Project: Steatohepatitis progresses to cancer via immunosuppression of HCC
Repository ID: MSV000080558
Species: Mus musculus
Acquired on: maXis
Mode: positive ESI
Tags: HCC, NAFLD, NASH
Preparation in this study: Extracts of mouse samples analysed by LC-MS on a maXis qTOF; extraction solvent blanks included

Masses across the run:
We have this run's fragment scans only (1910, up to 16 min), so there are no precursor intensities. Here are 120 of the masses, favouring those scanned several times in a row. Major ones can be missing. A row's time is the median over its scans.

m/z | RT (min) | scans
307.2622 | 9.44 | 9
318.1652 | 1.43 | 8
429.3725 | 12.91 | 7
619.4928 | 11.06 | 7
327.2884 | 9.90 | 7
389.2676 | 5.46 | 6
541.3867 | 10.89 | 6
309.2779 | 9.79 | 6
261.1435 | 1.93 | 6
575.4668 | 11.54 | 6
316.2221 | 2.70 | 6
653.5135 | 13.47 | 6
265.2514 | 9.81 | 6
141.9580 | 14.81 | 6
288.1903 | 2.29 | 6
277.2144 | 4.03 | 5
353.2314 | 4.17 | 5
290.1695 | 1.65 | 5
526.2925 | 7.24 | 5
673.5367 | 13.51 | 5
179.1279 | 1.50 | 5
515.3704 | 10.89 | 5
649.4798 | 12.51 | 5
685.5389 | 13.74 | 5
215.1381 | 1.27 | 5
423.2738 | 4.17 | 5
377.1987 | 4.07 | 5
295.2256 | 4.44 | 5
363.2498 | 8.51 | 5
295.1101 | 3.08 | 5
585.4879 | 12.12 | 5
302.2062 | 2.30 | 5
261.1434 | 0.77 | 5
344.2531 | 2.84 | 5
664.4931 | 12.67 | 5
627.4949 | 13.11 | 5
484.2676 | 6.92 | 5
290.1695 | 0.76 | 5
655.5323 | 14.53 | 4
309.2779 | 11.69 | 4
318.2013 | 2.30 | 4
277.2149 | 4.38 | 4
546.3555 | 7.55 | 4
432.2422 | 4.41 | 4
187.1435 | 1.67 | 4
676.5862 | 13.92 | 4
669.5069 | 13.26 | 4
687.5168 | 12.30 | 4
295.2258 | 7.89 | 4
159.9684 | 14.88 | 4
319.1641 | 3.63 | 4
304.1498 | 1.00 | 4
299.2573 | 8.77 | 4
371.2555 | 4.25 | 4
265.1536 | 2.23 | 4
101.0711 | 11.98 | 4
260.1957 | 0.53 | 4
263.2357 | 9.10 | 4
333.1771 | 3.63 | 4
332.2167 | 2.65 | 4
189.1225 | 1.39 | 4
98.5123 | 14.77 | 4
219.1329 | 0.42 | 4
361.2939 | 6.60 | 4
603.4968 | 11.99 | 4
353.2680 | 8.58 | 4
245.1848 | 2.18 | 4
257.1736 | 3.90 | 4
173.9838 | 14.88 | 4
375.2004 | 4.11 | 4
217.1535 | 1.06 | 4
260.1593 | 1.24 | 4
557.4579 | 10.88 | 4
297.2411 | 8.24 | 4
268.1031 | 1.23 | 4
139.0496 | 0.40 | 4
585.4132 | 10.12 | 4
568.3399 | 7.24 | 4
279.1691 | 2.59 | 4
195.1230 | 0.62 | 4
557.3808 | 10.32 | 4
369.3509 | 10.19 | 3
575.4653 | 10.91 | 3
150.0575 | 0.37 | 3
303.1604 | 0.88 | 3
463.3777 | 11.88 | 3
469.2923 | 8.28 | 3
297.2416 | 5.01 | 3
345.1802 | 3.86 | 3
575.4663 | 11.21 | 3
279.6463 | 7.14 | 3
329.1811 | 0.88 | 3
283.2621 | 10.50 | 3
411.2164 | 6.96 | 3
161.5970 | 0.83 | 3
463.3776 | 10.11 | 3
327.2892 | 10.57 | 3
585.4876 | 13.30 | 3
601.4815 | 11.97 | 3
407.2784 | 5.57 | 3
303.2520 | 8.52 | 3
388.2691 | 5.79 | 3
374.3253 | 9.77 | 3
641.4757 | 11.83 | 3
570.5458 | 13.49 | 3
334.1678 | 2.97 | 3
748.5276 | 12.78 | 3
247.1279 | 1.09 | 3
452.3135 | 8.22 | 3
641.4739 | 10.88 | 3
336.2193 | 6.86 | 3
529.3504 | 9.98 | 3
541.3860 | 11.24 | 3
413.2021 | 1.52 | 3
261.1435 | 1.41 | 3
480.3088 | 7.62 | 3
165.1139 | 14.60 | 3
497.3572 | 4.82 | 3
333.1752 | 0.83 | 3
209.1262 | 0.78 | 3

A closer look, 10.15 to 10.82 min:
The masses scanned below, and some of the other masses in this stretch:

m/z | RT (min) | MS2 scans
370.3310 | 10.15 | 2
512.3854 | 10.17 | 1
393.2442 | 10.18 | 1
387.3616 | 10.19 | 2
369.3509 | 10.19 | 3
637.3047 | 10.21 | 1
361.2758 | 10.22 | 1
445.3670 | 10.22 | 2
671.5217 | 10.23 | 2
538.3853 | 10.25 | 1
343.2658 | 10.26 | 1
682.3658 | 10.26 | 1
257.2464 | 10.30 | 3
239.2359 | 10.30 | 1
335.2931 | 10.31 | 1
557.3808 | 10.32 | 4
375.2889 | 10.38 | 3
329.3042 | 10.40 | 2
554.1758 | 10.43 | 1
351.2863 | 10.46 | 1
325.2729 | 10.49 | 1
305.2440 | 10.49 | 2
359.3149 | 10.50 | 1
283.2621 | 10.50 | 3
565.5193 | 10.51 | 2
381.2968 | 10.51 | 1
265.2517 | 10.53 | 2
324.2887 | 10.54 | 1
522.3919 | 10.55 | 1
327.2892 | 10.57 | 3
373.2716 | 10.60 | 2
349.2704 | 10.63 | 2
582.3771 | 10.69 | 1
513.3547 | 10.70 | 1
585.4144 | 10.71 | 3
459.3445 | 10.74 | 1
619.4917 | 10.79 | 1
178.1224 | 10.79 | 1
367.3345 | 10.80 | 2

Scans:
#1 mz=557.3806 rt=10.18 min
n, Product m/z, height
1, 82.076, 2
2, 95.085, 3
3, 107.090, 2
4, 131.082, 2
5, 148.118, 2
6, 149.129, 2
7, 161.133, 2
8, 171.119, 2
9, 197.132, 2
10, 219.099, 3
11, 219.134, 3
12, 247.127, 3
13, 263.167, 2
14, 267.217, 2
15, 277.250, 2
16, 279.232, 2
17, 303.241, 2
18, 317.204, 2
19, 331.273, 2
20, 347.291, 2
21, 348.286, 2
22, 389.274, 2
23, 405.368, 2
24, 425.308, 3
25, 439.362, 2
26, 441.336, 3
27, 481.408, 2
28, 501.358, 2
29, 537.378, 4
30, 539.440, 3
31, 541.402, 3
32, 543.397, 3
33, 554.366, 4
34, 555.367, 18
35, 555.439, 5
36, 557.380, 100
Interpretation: Best ion formula, uncertain: C32H54NaO6+. A better scan would help confirm this.

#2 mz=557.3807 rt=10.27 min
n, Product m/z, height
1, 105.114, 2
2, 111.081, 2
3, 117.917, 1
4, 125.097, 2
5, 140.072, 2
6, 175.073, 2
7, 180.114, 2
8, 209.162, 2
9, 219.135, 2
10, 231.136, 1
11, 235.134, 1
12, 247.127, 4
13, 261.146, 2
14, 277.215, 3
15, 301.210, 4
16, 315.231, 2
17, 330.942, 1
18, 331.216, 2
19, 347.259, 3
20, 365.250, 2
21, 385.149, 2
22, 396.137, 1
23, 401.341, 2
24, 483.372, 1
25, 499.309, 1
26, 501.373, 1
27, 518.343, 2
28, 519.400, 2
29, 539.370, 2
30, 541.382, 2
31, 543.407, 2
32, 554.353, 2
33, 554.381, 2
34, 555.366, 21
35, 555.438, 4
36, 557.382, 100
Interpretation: Best ion formula, uncertain: C34H53O6+.

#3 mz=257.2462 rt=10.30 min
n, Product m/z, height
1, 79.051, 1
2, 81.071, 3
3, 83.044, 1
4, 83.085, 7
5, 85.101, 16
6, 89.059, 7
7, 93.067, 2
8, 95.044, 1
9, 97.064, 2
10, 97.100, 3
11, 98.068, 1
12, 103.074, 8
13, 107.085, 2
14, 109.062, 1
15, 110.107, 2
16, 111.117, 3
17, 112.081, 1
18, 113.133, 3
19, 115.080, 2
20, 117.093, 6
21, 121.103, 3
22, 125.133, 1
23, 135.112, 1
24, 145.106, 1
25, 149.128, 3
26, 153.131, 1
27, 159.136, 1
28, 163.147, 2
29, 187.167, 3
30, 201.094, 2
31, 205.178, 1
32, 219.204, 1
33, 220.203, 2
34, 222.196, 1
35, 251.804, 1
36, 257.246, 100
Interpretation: The ion is C16H33O2+. Confidence 1.00.
Peak assignments:
  83.085 C6H11+
  85.101 C6H13+
  97.064 C6H9O+
  97.100 C7H13+
  103.074 C5H11O2+
  107.085 C8H11+
  111.117 C8H15+
  113.133 C8H17+
  125.133 C9H17+
  159.136 C9H19O2+ (C7H14 lost)
  187.167 C11H23O2+ (C5H10 lost)
  257.246 C16H33O2+ precursor

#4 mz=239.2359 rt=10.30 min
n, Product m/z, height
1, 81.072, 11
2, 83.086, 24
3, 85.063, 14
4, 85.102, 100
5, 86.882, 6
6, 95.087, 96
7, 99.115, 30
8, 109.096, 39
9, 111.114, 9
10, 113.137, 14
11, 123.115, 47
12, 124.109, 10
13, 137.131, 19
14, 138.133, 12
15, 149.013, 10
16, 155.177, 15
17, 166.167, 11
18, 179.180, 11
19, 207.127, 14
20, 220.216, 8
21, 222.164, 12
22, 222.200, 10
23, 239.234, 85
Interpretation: The ion is C16H31O+. A better scan would help confirm this.

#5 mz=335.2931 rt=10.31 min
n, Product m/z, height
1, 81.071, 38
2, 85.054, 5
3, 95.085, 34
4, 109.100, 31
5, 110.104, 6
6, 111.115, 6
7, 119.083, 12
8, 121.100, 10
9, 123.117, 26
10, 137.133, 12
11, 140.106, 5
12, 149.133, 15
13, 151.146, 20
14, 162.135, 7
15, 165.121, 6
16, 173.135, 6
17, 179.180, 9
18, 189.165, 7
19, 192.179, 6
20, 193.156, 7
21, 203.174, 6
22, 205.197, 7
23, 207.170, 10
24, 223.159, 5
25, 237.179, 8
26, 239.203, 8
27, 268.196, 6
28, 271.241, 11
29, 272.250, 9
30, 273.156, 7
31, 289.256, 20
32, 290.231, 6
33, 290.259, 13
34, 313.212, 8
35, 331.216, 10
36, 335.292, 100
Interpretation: Probably FA 20:3 ethyl ester, C22H38O2, as [M+H]+.

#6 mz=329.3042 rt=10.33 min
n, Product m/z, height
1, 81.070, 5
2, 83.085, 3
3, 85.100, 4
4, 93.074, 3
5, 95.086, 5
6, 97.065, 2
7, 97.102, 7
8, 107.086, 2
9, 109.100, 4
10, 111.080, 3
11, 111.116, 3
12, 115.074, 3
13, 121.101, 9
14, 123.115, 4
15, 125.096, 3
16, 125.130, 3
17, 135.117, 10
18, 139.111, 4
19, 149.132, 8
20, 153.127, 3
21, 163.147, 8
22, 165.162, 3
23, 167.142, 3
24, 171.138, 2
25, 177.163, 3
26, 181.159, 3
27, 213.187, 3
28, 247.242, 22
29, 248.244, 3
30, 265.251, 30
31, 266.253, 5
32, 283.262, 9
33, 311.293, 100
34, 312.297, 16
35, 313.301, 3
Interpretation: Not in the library, but it fragments like MG 18:1 offset by -27.9949 = -CO. Ion C20H41O3+, neutral C20H40O3. Treat the relationship as a lead only.
Peak assignments:
  81.070 C6H9+
  83.085 C6H11+
  85.100 C6H13+
  95.086 C7H11+
  97.065 C6H9O+
  97.102 C7H13+
  107.086 C8H11+
  109.100 C8H13+
  111.080 C7H11O+
  111.116 C8H15+
  115.074 C6H11O2+
  121.101 C9H13+
  125.096 C8H13O+
  135.117 C10H15+
  139.111 C9H15O+
  149.132 C11H17+
  153.127 C10H17O+
  163.147 C12H19+
  167.142 C11H19O+
  171.138 C10H19O2+
  177.163 C13H21+
  247.242 C18H31+
  265.251 C18H33O+
  283.262 C18H35O2+ (C2H6O lost)
  311.293 C20H39O2+ (H2O lost)

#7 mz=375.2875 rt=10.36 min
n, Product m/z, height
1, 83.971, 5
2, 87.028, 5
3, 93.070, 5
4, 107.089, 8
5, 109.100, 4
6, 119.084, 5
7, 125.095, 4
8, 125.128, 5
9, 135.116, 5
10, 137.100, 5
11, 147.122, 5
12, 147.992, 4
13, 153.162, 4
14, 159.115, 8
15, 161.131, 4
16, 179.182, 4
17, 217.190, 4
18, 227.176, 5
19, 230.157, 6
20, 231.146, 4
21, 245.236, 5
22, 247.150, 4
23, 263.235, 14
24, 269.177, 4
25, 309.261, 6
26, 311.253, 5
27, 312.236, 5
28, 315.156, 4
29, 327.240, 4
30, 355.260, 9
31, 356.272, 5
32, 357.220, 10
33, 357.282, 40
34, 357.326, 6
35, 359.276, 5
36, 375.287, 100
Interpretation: The ion is C24H39O3+.

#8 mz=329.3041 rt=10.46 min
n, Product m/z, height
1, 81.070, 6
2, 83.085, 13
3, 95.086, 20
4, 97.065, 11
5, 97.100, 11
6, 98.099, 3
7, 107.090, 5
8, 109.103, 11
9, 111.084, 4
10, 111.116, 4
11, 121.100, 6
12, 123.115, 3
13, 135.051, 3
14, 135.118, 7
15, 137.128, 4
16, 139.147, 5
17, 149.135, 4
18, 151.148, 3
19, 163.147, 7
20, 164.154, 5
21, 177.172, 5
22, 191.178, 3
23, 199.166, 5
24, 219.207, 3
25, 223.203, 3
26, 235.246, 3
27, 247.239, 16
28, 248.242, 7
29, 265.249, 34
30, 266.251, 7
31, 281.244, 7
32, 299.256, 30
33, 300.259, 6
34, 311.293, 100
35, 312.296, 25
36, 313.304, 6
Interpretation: Ion C20H41O3+, likely [M+H]+ of C20H40O3; structure open. Confidence 0.96.
Peak assignments:
  81.070 C6H9+
  83.085 C6H11+
  95.086 C7H11+
  97.065 C6H9O+
  97.100 C7H13+
  121.100 C9H13+
  139.147 C10H19+
  163.147 C12H19+
  247.239 C18H31+
  299.256 C18H35O3+ (C2H6 lost)
  311.293 C20H39O2+ (H2O lost)
Ranked candidates for C20H40O3 [M+H]+:
  ethyl 12-hydroxyoctadecanoate, CCCCCCC(O)CCCCCCCCCCC(=O)OCC 0.09
  ethyl 10-hydroxyoctadecanoate, CCCCCCCCC(O)CCCCCCCCC(=O)OCC 0.07
  ethyl 9-hydroxyoctadecanoate, CCCCCCCCCC(O)CCCCCCCC(=O)OCC 0.06
  none of these 0.78

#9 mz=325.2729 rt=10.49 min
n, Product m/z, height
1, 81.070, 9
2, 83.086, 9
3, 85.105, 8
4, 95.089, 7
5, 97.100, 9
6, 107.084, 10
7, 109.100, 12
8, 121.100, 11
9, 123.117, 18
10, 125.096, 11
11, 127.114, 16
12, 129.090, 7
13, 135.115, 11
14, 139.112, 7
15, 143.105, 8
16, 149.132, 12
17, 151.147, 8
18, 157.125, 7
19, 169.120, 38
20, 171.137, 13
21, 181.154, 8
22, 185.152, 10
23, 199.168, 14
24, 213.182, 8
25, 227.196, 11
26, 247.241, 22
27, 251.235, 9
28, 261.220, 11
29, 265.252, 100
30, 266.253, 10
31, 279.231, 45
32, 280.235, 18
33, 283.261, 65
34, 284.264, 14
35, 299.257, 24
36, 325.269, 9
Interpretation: The ion is C20H37O3+. Confidence 0.99.
Peak assignments:
  81.070 C6H9+
  83.086 C6H11+
  109.100 C8H13+
  121.100 C9H13+
  123.117 C9H15+
  125.096 C8H13O+
  129.090 C7H13O2+
  139.112 C9H15O+
  149.132 C11H17+
  151.147 C11H19+
  171.137 C10H19O2+
  185.152 C11H21O2+
  199.168 C12H23O2+
  247.241 C18H31+ (C2H6O3 lost)
  251.235 C17H31O+ (C3H6O2 lost)
  261.220 C18H29O+
  265.252 C18H33O+ (C2H4O2 lost)
  279.231 C18H31O2+ (C2H6O lost)
  283.261 C18H35O2+ (C2H2O lost)
  299.257 C18H35O3+ (C2H2 lost)

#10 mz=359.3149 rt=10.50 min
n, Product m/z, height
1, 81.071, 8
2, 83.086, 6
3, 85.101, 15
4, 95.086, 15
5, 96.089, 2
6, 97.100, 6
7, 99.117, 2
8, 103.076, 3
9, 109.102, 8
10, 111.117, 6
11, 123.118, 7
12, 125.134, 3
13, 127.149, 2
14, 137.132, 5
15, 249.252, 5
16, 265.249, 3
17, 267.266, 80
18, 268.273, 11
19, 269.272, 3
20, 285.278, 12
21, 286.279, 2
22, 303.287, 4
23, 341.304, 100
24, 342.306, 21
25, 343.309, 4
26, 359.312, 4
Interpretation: C21H42O4, [M+H]+: MG 18:0 or an isomer (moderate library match).
Peak assignments:
  81.071 C6H9+
  83.086 C6H11+
  85.101 C6H13+
  95.086 C7H11+
  97.100 C7H13+
  99.117 C7H15+
  111.117 C8H15+
  137.132 C10H17+
  267.266 C18H35O+ (C3H8O3 lost)
  285.278 C18H37O2+ (C3H6O2 lost)
  341.304 C21H41O3+ (H2O lost)
  359.312 C21H43O4+ precursor

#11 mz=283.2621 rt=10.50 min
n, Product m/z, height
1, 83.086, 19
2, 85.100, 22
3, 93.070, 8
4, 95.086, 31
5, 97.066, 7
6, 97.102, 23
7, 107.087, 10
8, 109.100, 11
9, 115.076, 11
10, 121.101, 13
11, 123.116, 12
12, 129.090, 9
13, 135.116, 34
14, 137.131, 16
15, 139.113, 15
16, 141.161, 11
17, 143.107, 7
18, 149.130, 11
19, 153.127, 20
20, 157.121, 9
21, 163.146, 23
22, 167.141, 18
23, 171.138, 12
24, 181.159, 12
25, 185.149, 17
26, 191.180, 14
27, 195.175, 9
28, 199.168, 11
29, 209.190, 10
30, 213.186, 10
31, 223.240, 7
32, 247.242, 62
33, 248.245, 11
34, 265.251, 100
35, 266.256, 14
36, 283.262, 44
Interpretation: The ion is C18H35O2+. Confidence 1.00.
Peak assignments:
  83.086 C6H11+
  85.100 C6H13+
  93.070 C7H9+
  95.086 C7H11+
  97.066 C6H9O+
  97.102 C7H13+
  109.100 C8H13+
  115.076 C6H11O2+
  121.101 C9H13+
  123.116 C9H15+
  129.090 C7H13O2+
  135.116 C10H15+
  143.107 C8H15O2+
  153.127 C10H17O+
  157.121 C9H17O2+
  167.141 C11H19O+
  171.138 C10H19O2+
  181.159 C12H21O+
  195.175 C13H23O+ (C5H12O lost)
  199.168 C12H23O2+ (C6H12 lost)
  209.190 C14H25O+ (C4H10O lost)
  213.186 C13H25O2+ (C5H10 lost)
  223.240 C16H31+ (C2H4O2 lost)
  247.242 C18H31+ (2 H2O lost)
  265.251 C18H33O+ (H2O lost)
  283.262 C18H35O2+ precursor

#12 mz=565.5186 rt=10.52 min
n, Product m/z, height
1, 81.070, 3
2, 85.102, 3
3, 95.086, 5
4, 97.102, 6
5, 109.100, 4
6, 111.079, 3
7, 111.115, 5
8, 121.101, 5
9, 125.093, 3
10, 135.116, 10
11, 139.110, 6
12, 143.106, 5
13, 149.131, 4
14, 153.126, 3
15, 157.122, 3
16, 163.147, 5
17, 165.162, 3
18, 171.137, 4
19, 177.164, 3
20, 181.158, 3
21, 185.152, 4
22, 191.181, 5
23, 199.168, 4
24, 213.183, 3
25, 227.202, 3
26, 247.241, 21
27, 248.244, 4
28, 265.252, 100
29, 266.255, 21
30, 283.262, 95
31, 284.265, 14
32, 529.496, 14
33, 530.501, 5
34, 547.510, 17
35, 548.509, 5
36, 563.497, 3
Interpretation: The ion is C36H69O4+. Confidence 1.00. Likely class: Fatty Acyls.
Peak assignments:
  95.086 C7H11+
  97.102 C7H13+
  109.100 C8H13+
  111.115 C8H15+
  121.101 C9H13+
  135.116 C10H15+
  139.110 C9H15O+
  143.106 C8H15O2+
  163.147 C12H19+
  247.241 C18H31+
  265.252 C18H33O+
  283.262 C18H35O2+
  529.496 C36H65O2+ (2 H2O lost)
  547.510 C36H67O3+ (H2O lost)

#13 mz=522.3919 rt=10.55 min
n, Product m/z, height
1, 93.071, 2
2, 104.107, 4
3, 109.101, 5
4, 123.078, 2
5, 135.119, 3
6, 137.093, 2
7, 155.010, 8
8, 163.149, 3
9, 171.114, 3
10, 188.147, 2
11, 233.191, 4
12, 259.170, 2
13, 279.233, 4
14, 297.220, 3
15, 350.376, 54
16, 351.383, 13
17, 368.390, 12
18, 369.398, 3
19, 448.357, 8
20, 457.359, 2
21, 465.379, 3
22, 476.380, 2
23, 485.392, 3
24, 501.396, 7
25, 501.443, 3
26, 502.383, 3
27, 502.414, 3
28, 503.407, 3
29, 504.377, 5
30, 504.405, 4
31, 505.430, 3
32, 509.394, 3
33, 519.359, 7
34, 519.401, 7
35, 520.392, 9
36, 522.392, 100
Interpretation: Probably LPE O-22:1, C27H56NO6P, as [M+H]+. Confidence 0.75.
Peak assignments:
  104.107 C5H14NO+
  109.101 C8H13+
  155.010 C3H8O5P+
  163.149 C12H19+
  233.191 C16H25O+
  259.170 C17H23O2+
  279.233 C18H31O2+
  297.220 C14H34O4P+
  350.376 C24H48N+
  368.390 C24H50NO+
  448.357 C24H51NO4P+ (C3H6O2 lost)
  504.377 C27H55NO5P+ (H2O lost)
  522.392 C27H57NO6P+ precursor

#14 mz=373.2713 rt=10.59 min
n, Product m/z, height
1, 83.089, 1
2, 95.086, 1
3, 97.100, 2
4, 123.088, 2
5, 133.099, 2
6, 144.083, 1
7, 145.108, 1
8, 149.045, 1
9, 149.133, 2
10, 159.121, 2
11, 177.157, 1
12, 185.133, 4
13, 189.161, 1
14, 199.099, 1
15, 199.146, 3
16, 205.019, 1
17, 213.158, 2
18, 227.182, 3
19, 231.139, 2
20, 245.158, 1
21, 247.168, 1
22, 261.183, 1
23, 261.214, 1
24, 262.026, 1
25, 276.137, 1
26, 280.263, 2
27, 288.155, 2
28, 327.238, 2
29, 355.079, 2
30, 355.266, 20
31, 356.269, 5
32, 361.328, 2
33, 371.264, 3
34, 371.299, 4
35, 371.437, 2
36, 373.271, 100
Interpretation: The ion is C24H37O3+.

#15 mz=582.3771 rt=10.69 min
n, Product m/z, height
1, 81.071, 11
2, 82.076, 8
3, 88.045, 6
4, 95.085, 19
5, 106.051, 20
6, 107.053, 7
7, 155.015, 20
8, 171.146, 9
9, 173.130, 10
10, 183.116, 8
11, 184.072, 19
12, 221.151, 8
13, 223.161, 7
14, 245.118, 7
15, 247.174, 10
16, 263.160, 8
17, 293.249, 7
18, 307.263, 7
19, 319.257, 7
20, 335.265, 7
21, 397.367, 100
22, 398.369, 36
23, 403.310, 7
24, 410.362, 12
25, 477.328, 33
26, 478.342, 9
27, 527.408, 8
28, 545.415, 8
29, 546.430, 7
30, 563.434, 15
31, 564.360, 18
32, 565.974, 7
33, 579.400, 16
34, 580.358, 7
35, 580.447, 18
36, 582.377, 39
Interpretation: A weak lead: LPS 22:0, C28H56NO9P, [M+H]+. Confidence 0.54.
Peak assignments:
  81.071 C6H9+
  95.085 C7H11+
  106.051 C3H8NO3+
  183.116 C14H15+
  184.072 C5H15NO4P+
  245.118 C15H17O3+
  307.263 C20H35O2+
  397.367 C25H49O3+
  410.362 C25H48NO3+
  582.377 C28H57NO9P+ precursor

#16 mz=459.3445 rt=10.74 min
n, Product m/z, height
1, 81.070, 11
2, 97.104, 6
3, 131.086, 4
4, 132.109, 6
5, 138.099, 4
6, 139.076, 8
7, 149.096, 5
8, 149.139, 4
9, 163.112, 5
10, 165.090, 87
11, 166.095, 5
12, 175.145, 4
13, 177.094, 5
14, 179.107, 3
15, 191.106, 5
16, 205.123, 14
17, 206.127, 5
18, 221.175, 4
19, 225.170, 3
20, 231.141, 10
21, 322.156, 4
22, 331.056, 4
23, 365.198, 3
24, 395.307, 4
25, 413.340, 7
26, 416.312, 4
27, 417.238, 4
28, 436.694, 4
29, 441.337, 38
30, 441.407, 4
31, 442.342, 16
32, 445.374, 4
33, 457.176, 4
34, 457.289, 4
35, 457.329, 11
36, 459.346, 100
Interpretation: The ion is C29H47O4+. Confidence 0.99.
Peak assignments:
  81.070 C6H9+
  131.086 C10H11+
  139.076 C8H11O2+
  149.096 C10H13O+
  163.112 C11H15O+
  165.090 C10H13O2+
  191.106 C12H15O2+
  205.123 C13H17O2+
  221.175 C11H25O4+
  413.340 C28H45O2+ (CH2O2 lost)
  441.337 C29H45O3+ (H2O lost)
  459.346 C29H47O4+ precursor

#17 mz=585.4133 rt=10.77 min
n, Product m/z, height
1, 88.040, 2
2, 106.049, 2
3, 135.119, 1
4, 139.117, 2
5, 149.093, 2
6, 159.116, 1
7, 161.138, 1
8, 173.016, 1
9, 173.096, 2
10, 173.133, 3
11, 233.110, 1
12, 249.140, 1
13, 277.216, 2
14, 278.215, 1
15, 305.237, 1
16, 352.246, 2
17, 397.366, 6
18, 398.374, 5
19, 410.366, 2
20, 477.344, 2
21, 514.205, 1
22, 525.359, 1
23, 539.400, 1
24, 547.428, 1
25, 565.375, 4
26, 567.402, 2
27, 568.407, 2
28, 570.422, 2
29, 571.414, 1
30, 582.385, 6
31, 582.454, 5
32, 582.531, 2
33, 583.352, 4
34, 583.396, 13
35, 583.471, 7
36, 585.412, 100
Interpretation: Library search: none. Formula: undetermined. Precursor loses H2O to 567.402. By mass alone: 173.133 C13H17+, 161.138 C6H17N4O+, 106.049 C3H8NO3+, 88.040 C3H6NO2+.

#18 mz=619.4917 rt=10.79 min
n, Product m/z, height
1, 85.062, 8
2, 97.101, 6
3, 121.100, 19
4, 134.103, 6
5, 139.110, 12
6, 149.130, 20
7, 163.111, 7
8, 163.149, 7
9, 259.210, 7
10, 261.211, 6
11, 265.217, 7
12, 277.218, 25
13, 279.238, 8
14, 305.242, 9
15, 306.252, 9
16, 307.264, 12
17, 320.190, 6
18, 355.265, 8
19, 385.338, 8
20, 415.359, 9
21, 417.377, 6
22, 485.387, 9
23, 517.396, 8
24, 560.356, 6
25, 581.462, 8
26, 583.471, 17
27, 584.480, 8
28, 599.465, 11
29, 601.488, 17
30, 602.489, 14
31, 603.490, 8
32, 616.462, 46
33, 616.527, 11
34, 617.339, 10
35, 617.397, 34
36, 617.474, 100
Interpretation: Best ion formula, uncertain: C38H67O6+. A better scan would help confirm this.

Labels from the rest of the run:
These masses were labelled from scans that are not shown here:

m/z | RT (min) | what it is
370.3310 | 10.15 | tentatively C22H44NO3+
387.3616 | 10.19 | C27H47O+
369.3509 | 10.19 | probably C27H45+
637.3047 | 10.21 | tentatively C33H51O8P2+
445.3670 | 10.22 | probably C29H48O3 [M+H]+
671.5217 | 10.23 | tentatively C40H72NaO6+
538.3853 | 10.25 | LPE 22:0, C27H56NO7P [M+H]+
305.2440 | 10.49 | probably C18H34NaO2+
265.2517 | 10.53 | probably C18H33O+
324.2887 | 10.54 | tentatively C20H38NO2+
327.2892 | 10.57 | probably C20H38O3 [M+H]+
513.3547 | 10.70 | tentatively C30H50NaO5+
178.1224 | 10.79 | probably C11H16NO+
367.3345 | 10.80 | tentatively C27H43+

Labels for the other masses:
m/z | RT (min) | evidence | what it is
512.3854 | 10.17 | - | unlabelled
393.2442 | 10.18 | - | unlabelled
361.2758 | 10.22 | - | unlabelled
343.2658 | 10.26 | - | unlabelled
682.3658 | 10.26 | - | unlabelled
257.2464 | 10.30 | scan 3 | C16H33O2+
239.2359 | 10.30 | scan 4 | probably C16H31O+
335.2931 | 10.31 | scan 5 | likely FA 20:3 ethyl ester, C22H38O2 [M+H]+
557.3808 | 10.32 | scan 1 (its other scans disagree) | tentatively C32H54NaO6+
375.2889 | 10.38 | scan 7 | probably C24H39O3+
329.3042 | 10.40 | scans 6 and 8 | probably C20H40O3 [M+H]+
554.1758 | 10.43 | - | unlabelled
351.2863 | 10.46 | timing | probably [M+Na]+ of the molecule that gives 329.3042 (C20H40O3)
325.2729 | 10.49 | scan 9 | C20H37O3+
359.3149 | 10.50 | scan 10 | tentatively MG 18:0 or an isomer, C21H42O4 [M+H]+
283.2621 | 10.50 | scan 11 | C18H35O2+
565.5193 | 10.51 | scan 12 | C36H69O4+
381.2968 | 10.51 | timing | probably [M+Na]+ of the molecule that gives 359.3149 (tentatively MG 18:0 or an isomer)
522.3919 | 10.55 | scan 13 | likely LPE O-22:1, C27H56NO6P [M+H]+
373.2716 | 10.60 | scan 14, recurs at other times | probably C24H37O3+ (perhaps background, or a peak's tail)
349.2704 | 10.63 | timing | probably [M+Na]+ of the molecule that gives 327.2892 (C20H38O3)
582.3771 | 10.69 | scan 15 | tentatively LPS 22:0, C28H56NO9P [M+H]+
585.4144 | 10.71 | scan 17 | unlabelled
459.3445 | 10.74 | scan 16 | C29H47O4+
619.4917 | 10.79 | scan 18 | tentatively C38H67O6+

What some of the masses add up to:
- At 10.40 min, 2 masses probably come from one molecule, C20H40O3: 329.3042 [M+H]+ and 351.2863 [M+Na]+.
- At 10.50 min, 2 masses probably come from one molecule, tentatively MG 18:0 or an isomer (C21H42O4): 359.3149 [M+H]+ and 381.2968 [M+Na]+.
- At 10.57 min, 2 masses probably come from one molecule, C20H38O3: 327.2892 [M+H]+ and 349.2704 [M+Na]+.